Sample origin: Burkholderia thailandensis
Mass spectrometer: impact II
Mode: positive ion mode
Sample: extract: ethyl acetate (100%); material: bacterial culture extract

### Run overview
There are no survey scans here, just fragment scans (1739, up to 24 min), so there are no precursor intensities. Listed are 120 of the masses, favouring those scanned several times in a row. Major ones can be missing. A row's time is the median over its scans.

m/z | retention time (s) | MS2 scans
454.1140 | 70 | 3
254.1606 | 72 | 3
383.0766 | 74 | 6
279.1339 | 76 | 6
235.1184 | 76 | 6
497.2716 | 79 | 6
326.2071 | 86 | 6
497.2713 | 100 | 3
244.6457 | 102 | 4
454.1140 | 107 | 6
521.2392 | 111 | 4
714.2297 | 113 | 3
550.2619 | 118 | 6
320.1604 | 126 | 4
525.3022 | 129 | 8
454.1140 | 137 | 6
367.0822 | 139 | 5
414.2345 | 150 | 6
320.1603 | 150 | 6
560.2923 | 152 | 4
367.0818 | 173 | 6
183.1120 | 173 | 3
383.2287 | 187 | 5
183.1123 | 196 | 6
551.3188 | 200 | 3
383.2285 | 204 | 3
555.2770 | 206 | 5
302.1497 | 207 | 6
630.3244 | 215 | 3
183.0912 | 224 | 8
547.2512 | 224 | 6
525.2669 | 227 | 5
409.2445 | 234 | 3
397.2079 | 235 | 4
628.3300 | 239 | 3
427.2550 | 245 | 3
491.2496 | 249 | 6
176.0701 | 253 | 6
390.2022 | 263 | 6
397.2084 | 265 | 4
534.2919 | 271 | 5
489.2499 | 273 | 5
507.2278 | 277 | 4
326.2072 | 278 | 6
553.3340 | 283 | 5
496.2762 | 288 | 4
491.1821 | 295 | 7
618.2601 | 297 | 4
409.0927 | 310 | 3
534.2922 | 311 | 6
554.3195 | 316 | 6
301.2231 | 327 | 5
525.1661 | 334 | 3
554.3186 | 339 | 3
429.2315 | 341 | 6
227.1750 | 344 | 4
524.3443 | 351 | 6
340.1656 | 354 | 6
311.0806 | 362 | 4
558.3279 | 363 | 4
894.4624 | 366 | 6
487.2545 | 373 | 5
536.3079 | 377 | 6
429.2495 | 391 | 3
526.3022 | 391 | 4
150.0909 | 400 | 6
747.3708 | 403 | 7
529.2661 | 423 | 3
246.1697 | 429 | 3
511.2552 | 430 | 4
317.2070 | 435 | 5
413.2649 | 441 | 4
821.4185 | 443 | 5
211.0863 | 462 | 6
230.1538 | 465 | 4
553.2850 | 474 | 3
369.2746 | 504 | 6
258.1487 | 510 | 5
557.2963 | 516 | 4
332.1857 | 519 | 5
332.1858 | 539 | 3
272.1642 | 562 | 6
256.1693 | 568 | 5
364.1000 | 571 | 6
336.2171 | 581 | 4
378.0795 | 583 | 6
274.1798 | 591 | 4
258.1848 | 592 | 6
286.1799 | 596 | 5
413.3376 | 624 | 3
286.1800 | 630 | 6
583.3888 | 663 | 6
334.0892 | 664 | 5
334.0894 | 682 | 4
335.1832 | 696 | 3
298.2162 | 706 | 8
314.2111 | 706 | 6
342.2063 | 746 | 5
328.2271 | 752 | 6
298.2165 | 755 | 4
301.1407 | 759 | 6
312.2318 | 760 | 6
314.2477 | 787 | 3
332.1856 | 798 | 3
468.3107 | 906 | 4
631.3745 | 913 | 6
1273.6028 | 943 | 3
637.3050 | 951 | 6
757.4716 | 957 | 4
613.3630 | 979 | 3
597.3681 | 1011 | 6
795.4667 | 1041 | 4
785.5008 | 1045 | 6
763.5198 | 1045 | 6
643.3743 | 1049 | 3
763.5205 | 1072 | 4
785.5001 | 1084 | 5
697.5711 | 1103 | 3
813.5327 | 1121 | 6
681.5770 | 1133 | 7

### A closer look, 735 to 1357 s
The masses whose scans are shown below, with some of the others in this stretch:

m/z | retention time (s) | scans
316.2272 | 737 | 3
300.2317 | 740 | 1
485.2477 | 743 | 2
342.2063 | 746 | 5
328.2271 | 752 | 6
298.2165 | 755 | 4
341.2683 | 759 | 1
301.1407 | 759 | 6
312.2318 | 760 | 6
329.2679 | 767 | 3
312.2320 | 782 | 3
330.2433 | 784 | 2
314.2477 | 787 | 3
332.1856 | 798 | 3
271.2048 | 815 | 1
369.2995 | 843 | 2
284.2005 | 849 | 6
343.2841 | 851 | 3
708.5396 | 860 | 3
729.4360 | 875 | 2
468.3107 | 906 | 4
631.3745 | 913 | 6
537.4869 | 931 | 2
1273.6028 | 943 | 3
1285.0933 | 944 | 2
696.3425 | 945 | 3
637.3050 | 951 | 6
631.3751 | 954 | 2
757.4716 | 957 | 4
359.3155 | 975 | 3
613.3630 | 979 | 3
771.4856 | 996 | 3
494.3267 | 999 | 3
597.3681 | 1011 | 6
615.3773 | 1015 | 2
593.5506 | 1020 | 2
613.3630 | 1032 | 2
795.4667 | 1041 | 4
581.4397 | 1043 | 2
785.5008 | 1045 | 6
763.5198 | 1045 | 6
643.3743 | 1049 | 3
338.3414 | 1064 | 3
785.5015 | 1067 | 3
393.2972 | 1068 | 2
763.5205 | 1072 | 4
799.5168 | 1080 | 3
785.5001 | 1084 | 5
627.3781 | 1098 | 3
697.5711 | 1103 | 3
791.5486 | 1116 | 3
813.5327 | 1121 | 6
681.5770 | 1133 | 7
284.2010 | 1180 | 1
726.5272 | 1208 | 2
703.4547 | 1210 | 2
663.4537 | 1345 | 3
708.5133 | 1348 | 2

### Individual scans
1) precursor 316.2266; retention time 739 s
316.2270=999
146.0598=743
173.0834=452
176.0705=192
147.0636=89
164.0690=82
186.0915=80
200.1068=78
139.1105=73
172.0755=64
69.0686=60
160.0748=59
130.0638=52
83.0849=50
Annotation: Ion C20H30NO2+, likely [M+H]+ of C20H29NO2; structure open. Class: Quinolines and derivatives.
Possible structures for C20H29NO2 [M+H]+ (probability): 1-oxido-2-undecyl-1H-quinolin-1-ium-4-one, CCCCCCCCCCCC1=CC(=O)c2ccccc2[NH+]1[O-] 20%; 2-decyl-1-hydroxy-3-methylquinolin-4-one, CCCCCCCCCCc1c(C)c(=O)c2ccccc2n1O 10%; 3-decyl-1-hydroxy-2-methylquinolin-4-one, CCCCCCCCCCc1c(C)n(O)c2ccccc2c1=O 4%; 1-methoxy-3-methyl-2-nonylquinolin-4-one, CCCCCCCCCc1c(C)c(=O)c2ccccc2n1OC 3%; something else 63%
Assigned peaks: m/z 69.0686 C5H9+; m/z 83.0849 C6H11+; m/z 130.0638 C9H8N+; m/z 139.1105 C9H15O+; m/z 146.0598 C9H8NO+; m/z 160.0748 C10H10NO+; m/z 164.0690 C9H10NO2+; m/z 172.0755 C11H10NO+; m/z 173.0834 C11H11NO+•; m/z 176.0705 C10H10NO2+; m/z 186.0915 C12H12NO+; m/z 200.1068 C13H14NO+; m/z 316.2270 C20H30NO2+ (precursor)

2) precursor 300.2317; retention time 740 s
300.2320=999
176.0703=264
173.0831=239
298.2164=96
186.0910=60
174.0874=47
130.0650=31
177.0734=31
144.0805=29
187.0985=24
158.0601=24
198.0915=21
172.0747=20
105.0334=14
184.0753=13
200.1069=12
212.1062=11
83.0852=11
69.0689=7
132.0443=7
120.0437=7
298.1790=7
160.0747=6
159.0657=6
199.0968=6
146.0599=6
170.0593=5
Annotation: Ion C20H30NO+, likely [M+H]+ of C20H29NO; structure open.

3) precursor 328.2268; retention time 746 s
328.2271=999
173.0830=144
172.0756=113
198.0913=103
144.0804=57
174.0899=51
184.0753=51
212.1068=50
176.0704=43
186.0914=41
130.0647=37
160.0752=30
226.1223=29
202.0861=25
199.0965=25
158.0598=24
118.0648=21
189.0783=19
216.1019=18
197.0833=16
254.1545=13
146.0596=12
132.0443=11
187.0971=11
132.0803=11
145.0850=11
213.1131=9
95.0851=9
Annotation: Ion C21H30NO2+; neutral C21H29NO2, RDBE 8; structure open.
Assigned peaks: m/z 95.0851 C7H11+; m/z 118.0648 C8H8N+; m/z 130.0647 C9H8N+; m/z 132.0443 C8H6NO+; m/z 132.0803 C9H10N+; m/z 144.0804 C10H10N+; m/z 146.0596 C9H8NO+; m/z 158.0598 C10H8NO+; m/z 160.0752 C10H10NO+; m/z 172.0756 C11H10NO+; m/z 173.0830 C11H11NO+•; m/z 174.0899 C11H12NO+; m/z 176.0704 C10H10NO2+; m/z 184.0753 C12H10NO+; m/z 186.0914 C12H12NO+; m/z 189.0783 C11H11NO2+•; m/z 197.0833 C13H11NO+•; m/z 198.0913 C13H12NO+; m/z 202.0861 C12H12NO2+; m/z 212.1068 C14H14NO+; m/z 216.1019 C13H14NO2+; m/z 226.1223 C15H16NO+; m/z 328.2271 C21H30NO2+ (precursor)

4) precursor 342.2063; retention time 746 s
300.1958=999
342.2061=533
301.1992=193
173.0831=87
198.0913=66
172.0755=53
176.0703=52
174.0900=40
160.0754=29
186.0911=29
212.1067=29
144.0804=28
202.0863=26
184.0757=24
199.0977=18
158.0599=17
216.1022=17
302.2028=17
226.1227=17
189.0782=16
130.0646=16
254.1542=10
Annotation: Composition C21H28NO3+; not identified further. Class: Quinolines and derivatives.
Assigned peaks: m/z 172.0755 C11H10NO+; m/z 174.0900 C11H12NO+; m/z 176.0703 C10H10NO2+; m/z 198.0913 C13H12NO+; m/z 300.1958 C19H26NO2+ loss of C2H2O; m/z 342.2061 C21H28NO3+ (precursor)

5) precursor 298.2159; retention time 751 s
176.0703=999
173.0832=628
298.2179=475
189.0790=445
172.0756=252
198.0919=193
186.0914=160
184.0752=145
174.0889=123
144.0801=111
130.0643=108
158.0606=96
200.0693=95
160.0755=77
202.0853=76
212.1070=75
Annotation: Composition C20H28NO+; not identified further. A better scan would help confirm this.

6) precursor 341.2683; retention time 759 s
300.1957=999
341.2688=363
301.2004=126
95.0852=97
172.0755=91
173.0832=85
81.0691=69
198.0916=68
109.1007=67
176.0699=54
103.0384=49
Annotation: Best ion formula, uncertain: C20H37O4+. The call may need more than this one scan. Some main peaks are unassigned, so the spectrum may be mixed.

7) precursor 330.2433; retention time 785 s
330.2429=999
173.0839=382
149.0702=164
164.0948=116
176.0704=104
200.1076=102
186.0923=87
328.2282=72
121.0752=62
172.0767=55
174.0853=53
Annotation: Best ion formula, uncertain: C21H32NO2+. A better scan would help confirm this.

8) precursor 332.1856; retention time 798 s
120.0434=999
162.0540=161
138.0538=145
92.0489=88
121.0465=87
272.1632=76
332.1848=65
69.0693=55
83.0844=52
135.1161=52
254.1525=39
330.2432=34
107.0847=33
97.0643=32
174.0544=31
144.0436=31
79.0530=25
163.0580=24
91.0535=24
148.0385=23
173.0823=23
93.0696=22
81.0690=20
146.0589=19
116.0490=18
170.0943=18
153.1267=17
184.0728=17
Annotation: Composition C19H26NO4+; not identified further.
Assigned peaks: m/z 69.0693 C5H9+; m/z 83.0844 C6H11+; m/z 92.0489 C6H6N+; m/z 120.0434 C7H6NO+; m/z 135.1161 C10H15+; m/z 138.0538 C7H8NO2+; m/z 162.0540 C9H8NO2+; m/z 272.1632 C17H22NO2+ loss of C2H4O2; m/z 332.1848 C19H26NO4+ (precursor)

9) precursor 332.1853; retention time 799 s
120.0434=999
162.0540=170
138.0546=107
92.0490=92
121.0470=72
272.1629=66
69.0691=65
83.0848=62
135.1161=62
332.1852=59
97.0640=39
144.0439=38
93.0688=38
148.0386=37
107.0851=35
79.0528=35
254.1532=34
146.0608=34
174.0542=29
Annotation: Composition C19H26NO4+; not identified further.
Assigned peaks: m/z 69.0691 C5H9+; m/z 83.0848 C6H11+; m/z 92.0490 C6H6N+; m/z 120.0434 C7H6NO+; m/z 135.1161 C10H15+; m/z 138.0546 C7H8NO2+; m/z 162.0540 C9H8NO2+; m/z 272.1629 C17H22NO2+ loss of C2H4O2; m/z 332.1852 C19H26NO4+ (precursor)

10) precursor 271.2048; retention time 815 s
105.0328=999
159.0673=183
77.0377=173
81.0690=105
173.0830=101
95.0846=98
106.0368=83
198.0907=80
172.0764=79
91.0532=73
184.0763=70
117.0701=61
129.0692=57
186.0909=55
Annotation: Ranked ion formulas (unconfirmed): C19H27O+ 0.77. Assuming C19H27O+: assigned product ions: 129.0692 C10H9+, 117.0701 C9H9+, 105.0328 C7H5O+, 95.0846 C7H11+, 91.0532 C7H7+, 81.0690 C6H9+, 77.0377 C6H5+.

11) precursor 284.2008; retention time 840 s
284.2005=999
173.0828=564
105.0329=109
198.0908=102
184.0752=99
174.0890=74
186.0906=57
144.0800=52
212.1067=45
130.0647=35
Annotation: Composition C19H26NO+; not identified further. Class: Quinolines and derivatives.
Assigned peaks: m/z 105.0329 C7H5O+; m/z 130.0647 C9H8N+; m/z 144.0800 C10H10N+; m/z 173.0828 C11H11NO+•; m/z 184.0752 C12H10NO+; m/z 186.0906 C12H12NO+ loss of C7H14; m/z 198.0908 C13H12NO+ loss of C6H14; m/z 212.1067 C14H14NO+ loss of C5H12; m/z 284.2005 C19H26NO+ (precursor)

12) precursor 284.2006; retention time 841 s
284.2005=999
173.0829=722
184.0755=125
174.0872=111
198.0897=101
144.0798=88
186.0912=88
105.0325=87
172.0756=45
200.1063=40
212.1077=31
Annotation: Composition C19H26NO+; not identified further. Class: Quinolines and derivatives.
Assigned peaks: m/z 105.0325 C7H5O+; m/z 144.0798 C10H10N+; m/z 172.0756 C11H10NO+; m/z 173.0829 C11H11NO+•; m/z 184.0755 C12H10NO+; m/z 186.0912 C12H12NO+ loss of C7H14; m/z 200.1063 C13H14NO+ loss of C6H12; m/z 284.2005 C19H26NO+ (precursor)

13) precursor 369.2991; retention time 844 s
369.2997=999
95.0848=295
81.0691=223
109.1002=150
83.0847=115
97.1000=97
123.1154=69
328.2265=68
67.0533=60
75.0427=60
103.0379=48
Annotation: Composition C22H41O4+; not identified further.
Assigned peaks: m/z 67.0533 C5H7+; m/z 81.0691 C6H9+; m/z 83.0847 C6H11+; m/z 95.0848 C7H11+; m/z 97.1000 C7H13+; m/z 103.0379 C4H7O3+; m/z 109.1002 C8H13+; m/z 369.2997 C22H41O4+ (precursor)

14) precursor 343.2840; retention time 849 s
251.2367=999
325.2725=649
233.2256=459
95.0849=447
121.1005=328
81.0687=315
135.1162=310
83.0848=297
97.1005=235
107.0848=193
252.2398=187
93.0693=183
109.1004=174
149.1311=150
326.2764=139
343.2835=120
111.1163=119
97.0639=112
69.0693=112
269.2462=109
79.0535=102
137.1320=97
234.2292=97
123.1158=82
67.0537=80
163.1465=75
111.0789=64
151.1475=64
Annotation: Lipid MG 17:1 (C20H38O4, [M+H]+); chains and positions are not fixed.
Assigned peaks: m/z 67.0537 C5H7+; m/z 69.0693 C5H9+; m/z 79.0535 C6H7+; m/z 81.0687 C6H9+; m/z 83.0848 C6H11+; m/z 93.0693 C7H9+; m/z 95.0849 C7H11+; m/z 97.0639 C6H9O+; m/z 97.1005 C7H13+; m/z 107.0848 C8H11+; m/z 109.1004 C8H13+; m/z 111.1163 C8H15+; m/z 121.1005 C9H13+; m/z 123.1158 C9H15+; m/z 135.1162 C10H15+; m/z 137.1320 C10H17+; m/z 149.1311 C11H17+; m/z 151.1475 C11H19+; m/z 233.2256 C17H29+; m/z 251.2367 C17H31O+ loss of C3H8O3; m/z 269.2462 C17H33O2+ loss of C3H6O2; m/z 325.2725 C20H37O3+ loss of H2O; m/z 343.2835 C20H39O4+ (precursor)

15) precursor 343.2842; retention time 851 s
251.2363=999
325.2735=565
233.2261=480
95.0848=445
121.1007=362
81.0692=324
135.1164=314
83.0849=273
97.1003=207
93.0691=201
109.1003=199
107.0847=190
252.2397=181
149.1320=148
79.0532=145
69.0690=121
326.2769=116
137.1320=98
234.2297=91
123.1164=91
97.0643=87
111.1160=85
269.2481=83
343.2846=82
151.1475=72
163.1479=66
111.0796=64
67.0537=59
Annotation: Lipid MG 17:1 (C20H38O4, [M+H]+); chains and positions are not fixed.
Assigned peaks: m/z 67.0537 C5H7+; m/z 69.0690 C5H9+; m/z 79.0532 C6H7+; m/z 81.0692 C6H9+; m/z 83.0849 C6H11+; m/z 93.0691 C7H9+; m/z 95.0848 C7H11+; m/z 97.0643 C6H9O+; m/z 97.1003 C7H13+; m/z 107.0847 C8H11+; m/z 109.1003 C8H13+; m/z 111.0796 C7H11O+; m/z 111.1160 C8H15+; m/z 121.1007 C9H13+; m/z 123.1164 C9H15+; m/z 135.1164 C10H15+; m/z 137.1320 C10H17+; m/z 149.1320 C11H17+; m/z 151.1475 C11H19+; m/z 163.1479 C12H19+; m/z 233.2261 C17H29+; m/z 251.2363 C17H31O+ loss of C3H8O3; m/z 325.2735 C20H37O3+ loss of H2O; m/z 343.2846 C20H39O4+ (precursor)

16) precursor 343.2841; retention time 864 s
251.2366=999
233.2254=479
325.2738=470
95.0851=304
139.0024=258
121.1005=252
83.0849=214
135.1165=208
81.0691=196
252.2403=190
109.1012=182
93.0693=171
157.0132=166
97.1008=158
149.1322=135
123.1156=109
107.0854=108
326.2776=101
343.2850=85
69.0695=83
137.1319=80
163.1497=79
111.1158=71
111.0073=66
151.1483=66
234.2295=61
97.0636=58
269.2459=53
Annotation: Lipid MG 17:1 (C20H38O4, [M+H]+); chains and positions are not fixed.
Assigned peaks: m/z 69.0695 C5H9+; m/z 81.0691 C6H9+; m/z 83.0849 C6H11+; m/z 93.0693 C7H9+; m/z 95.0851 C7H11+; m/z 97.0636 C6H9O+; m/z 97.1008 C7H13+; m/z 107.0854 C8H11+; m/z 109.1012 C8H13+; m/z 111.1158 C8H15+; m/z 121.1005 C9H13+; m/z 123.1156 C9H15+; m/z 135.1165 C10H15+; m/z 137.1319 C10H17+; m/z 149.1322 C11H17+; m/z 151.1483 C11H19+; m/z 233.2254 C17H29+; m/z 251.2366 C17H31O+ loss of C3H8O3; m/z 269.2459 C17H33O2+ loss of C3H6O2; m/z 325.2738 C20H37O3+ loss of H2O; m/z 343.2850 C20H39O4+ (precursor)

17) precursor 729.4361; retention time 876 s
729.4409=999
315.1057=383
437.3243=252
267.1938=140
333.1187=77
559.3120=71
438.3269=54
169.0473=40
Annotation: Ion C36H66NaO13+, likely [M+Na]+ of C36H66O13; structure open. Class: Fatty Acyls.
Possible structures for C36H66O13 [M+Na]+ (probability): CCCCCCCCCCCC(CC(=O)OC(CCCCCCC)CC(=O)O)OC1OC(C)C(O)C(O)C1OC1OC(C)C(O)C(O)C1O (in silico) 19%; something else 81%
Assigned peaks: m/z 169.0473 C6H10NaO4+; m/z 267.1938 C16H27O3+; m/z 315.1057 C14H19O8+; m/z 437.3243 C26H45O5+; m/z 729.4409 C36H66NaO13+ (precursor)

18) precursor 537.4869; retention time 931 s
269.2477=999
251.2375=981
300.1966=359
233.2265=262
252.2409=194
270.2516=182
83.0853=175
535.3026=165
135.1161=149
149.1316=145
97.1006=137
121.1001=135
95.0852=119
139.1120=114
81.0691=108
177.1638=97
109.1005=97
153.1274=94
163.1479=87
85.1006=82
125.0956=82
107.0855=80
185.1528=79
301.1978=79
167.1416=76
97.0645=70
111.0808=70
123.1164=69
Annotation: Composition C34H65O4+; not identified further. Class: Fatty Acyls.
Assigned peaks: m/z 81.0691 C6H9+; m/z 83.0853 C6H11+; m/z 85.1006 C6H13+; m/z 95.0852 C7H11+; m/z 97.0645 C6H9O+; m/z 97.1006 C7H13+; m/z 107.0855 C8H11+; m/z 109.1005 C8H13+; m/z 111.0808 C7H11O+; m/z 121.1001 C9H13+; m/z 123.1164 C9H15+; m/z 125.0956 C8H13O+; m/z 135.1161 C10H15+; m/z 139.1120 C9H15O+; m/z 149.1316 C11H17+; m/z 153.1274 C10H17O+; m/z 163.1479 C12H19+; m/z 167.1416 C11H19O+; m/z 177.1638 C13H21+; m/z 185.1528 C11H21O2+; m/z 233.2265 C17H29+; m/z 269.2477 C17H33O2+

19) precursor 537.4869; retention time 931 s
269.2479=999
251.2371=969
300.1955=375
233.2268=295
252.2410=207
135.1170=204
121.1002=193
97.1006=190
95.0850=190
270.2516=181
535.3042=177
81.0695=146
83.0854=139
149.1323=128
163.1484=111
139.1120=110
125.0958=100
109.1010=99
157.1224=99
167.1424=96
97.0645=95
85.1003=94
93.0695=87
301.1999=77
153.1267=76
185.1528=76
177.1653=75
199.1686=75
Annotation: Composition C34H65O4+; not identified further. Class: Fatty Acyls.
Assigned peaks: m/z 81.0695 C6H9+; m/z 83.0854 C6H11+; m/z 85.1003 C6H13+; m/z 93.0695 C7H9+; m/z 95.0850 C7H11+; m/z 97.0645 C6H9O+; m/z 97.1006 C7H13+; m/z 109.1010 C8H13+; m/z 121.1002 C9H13+; m/z 125.0958 C8H13O+; m/z 135.1170 C10H15+; m/z 139.1120 C9H15O+; m/z 149.1323 C11H17+; m/z 153.1267 C10H17O+; m/z 157.1224 C9H17O2+; m/z 163.1484 C12H19+; m/z 167.1424 C11H19O+; m/z 185.1528 C11H21O2+; m/z 199.1686 C12H23O2+; m/z 251.2371 C17H31O+

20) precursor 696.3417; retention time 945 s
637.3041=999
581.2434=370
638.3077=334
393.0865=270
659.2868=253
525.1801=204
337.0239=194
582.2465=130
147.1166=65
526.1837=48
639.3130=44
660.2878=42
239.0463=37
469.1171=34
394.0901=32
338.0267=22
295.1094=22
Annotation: Level 4: C37H42FN9O4 | [M+H]+.
Assigned peaks: m/z 525.1801 C29H24FN5O4+•; m/z 581.2434 C36H30FN6O+; m/z 637.3041 C35H38FN8O3+ loss of C2H5NO

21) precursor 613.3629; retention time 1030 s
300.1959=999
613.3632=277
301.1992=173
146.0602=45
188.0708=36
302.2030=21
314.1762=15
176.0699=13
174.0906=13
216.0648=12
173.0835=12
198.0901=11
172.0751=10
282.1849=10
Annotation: Ranked ion formulas (unconfirmed): C38H49N2O5+ 0.20.

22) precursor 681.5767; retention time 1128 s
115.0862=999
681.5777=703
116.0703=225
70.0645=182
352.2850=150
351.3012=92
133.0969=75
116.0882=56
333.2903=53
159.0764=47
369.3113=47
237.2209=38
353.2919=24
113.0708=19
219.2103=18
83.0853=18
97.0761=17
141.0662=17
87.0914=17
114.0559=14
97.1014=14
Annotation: Tentatively CCCCCCCCCCCCCC(CC(=O)NC(CCCN)C(=O)O)OC(=O)CC(O)CCCCCCCC1CC1CCCCCC or a related isomer (C40H76N2O6, [M+H]+). Class: Carboxylic acids and derivatives.
Assigned peaks: m/z 70.0645 C4H8N+; m/z 115.0862 C5H11N2O+; m/z 116.0703 C5H10NO2+; m/z 133.0969 C5H13N2O2+; m/z 159.0764 C6H11N2O3+; m/z 333.2903 C21H37N2O+; m/z 352.2850 C24H36N2+•; m/z 369.3113 C21H41N2O3+; m/z 681.5777 C40H77N2O6+ (precursor)

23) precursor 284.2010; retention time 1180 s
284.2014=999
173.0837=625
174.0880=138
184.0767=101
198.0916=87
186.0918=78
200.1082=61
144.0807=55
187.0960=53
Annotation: Best ion formula, uncertain: C19H26NO+. The call may need more than this one scan.
Possible structures for C19H25NO [M+H]+ (probability): 3-methyl-2-[(E)-non-2-enyl]-1H-quinolin-4-one, CCCCCCC=CCc1[nH]c2ccccc2c(=O)c1C 30%; something else 70%
Assigned peaks: m/z 144.0807 C10H10N+; m/z 173.0837 C11H11NO+•; m/z 198.0916 C13H12NO+ loss of C6H14; m/z 284.2014 C19H26NO+ (precursor)

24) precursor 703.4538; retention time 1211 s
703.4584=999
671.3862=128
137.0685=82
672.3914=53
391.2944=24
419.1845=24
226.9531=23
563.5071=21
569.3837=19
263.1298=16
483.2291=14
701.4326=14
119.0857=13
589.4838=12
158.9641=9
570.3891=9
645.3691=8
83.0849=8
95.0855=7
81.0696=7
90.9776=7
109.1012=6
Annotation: Small ions: 119.0857 C9H11+, 95.0855 C7H11+, 83.0849 C6H11+, 81.0696 C6H9+.

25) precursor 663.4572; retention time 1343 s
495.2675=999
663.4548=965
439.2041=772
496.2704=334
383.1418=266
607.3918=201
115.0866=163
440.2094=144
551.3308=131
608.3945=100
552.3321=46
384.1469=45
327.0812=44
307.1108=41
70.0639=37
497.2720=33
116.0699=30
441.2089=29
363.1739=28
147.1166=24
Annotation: [M+H]+ of C42H63O4P, probably Tris(2,4-di-tert-butylphenyl)phosphate, CC(C)(C)c1ccc(OP(=O)(Oc2ccc(C(C)(C)C)cc2C(C)(C)C)Oc2ccc(C(C)(C)C)cc2C(C)(C)C)c(C(C)(C)C)c1.

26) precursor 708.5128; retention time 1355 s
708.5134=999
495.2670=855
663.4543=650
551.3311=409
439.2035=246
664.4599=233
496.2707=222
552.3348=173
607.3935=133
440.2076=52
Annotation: Neutral losses: C2H7N to 663.4543. Ranked ion formulas (unconfirmed): C51H66NO+ 0.29.

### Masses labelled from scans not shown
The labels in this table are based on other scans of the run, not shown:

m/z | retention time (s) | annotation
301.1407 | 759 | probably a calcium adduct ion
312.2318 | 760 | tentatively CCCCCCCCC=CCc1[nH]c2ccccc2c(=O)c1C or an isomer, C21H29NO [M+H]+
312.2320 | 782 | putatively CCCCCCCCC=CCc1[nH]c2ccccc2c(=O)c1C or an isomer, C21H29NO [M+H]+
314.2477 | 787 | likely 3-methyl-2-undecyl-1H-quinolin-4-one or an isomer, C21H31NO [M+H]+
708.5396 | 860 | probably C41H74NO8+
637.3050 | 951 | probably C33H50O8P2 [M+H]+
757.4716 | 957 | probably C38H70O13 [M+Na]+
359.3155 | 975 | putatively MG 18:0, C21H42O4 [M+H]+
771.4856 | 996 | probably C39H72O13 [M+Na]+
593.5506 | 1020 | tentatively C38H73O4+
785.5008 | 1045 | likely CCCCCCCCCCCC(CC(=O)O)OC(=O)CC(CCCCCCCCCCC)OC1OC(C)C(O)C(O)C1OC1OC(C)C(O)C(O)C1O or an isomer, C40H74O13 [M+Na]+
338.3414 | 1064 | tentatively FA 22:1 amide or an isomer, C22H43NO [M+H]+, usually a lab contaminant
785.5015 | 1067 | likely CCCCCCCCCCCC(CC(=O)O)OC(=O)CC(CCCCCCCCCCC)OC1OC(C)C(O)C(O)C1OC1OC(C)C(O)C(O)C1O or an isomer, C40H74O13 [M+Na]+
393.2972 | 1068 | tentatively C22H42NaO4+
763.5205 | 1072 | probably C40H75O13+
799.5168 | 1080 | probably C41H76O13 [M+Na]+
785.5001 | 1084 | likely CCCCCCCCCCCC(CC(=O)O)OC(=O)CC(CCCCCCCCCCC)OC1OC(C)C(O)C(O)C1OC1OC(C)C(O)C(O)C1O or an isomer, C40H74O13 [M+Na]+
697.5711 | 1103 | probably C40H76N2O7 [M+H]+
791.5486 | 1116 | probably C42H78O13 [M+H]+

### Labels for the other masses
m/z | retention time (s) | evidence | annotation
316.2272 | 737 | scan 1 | probably C20H29NO2 [M+H]+
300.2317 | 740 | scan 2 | probably C20H29NO [M+H]+
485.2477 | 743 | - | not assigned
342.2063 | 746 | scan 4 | C21H28NO3+
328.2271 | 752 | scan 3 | C21H30NO2+
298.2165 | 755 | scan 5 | probably C20H28NO+
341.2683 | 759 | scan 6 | tentatively C20H37O4+ (the spectrum may be mixed)
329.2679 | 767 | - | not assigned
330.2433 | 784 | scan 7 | tentatively C21H32NO2+
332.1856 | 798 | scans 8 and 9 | C19H26NO4+
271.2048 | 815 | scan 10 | not assigned
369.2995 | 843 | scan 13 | C22H41O4+
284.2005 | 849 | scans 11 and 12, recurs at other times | C19H26NO+ (perhaps background, or a peak's tail)
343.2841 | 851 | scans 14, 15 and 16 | MG 17:1, C20H38O4 [M+H]+
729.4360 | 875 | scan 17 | probably C36H66O13 [M+Na]+
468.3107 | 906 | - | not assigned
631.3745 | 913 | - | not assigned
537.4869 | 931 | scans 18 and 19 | C34H65O4+
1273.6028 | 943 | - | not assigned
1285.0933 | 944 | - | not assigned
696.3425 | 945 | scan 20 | probably C37H42FN9O4 [M+H]+
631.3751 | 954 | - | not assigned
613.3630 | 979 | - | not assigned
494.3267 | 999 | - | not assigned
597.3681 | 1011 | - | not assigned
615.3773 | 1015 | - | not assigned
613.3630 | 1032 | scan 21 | not assigned
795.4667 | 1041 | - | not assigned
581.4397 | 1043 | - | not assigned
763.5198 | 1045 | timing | probably [M+H]+ of the molecule that gives 785.5008 (C40H74O13)
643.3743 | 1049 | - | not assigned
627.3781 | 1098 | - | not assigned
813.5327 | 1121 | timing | probably [M+Na]+ of the molecule that gives 791.5486 (C42H78O13)
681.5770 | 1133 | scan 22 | tentatively CCCCCCCCCCCCCC(CC(=O)NC(CCCN)C(=O)O)OC(=O)CC(O)CCCCCCCC1CC1CCCCCC or an isomer, C40H76N2O6 [M+H]+
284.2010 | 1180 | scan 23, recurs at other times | tentatively C19H26NO+ (perhaps background, or a peak's tail)
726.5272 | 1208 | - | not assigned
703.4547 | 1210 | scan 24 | not assigned
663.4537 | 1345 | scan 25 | likely Tris(2,4-di-tert-butylphenyl)phosphate, C42H63O4P [M+H]+, usually a lab contaminant
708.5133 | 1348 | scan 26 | not assigned

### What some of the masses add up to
- At 1045 s, 2 masses probably come from one molecule, likely CCCCCCCCCCCC(CC(=O)O)OC(=O)CC(CCCCCCCCCCC)OC1OC(C)C(O)C(O)C1OC1OC(C)C(O)C(O)C1O or an isomer (C40H74O13): 785.5008 [M+Na]+ and 763.5198 [M+H]+.
- At 1116 s, 2 masses probably come from one molecule, C42H78O13: 791.5486 [M+H]+ and 813.5327 [M+Na]+.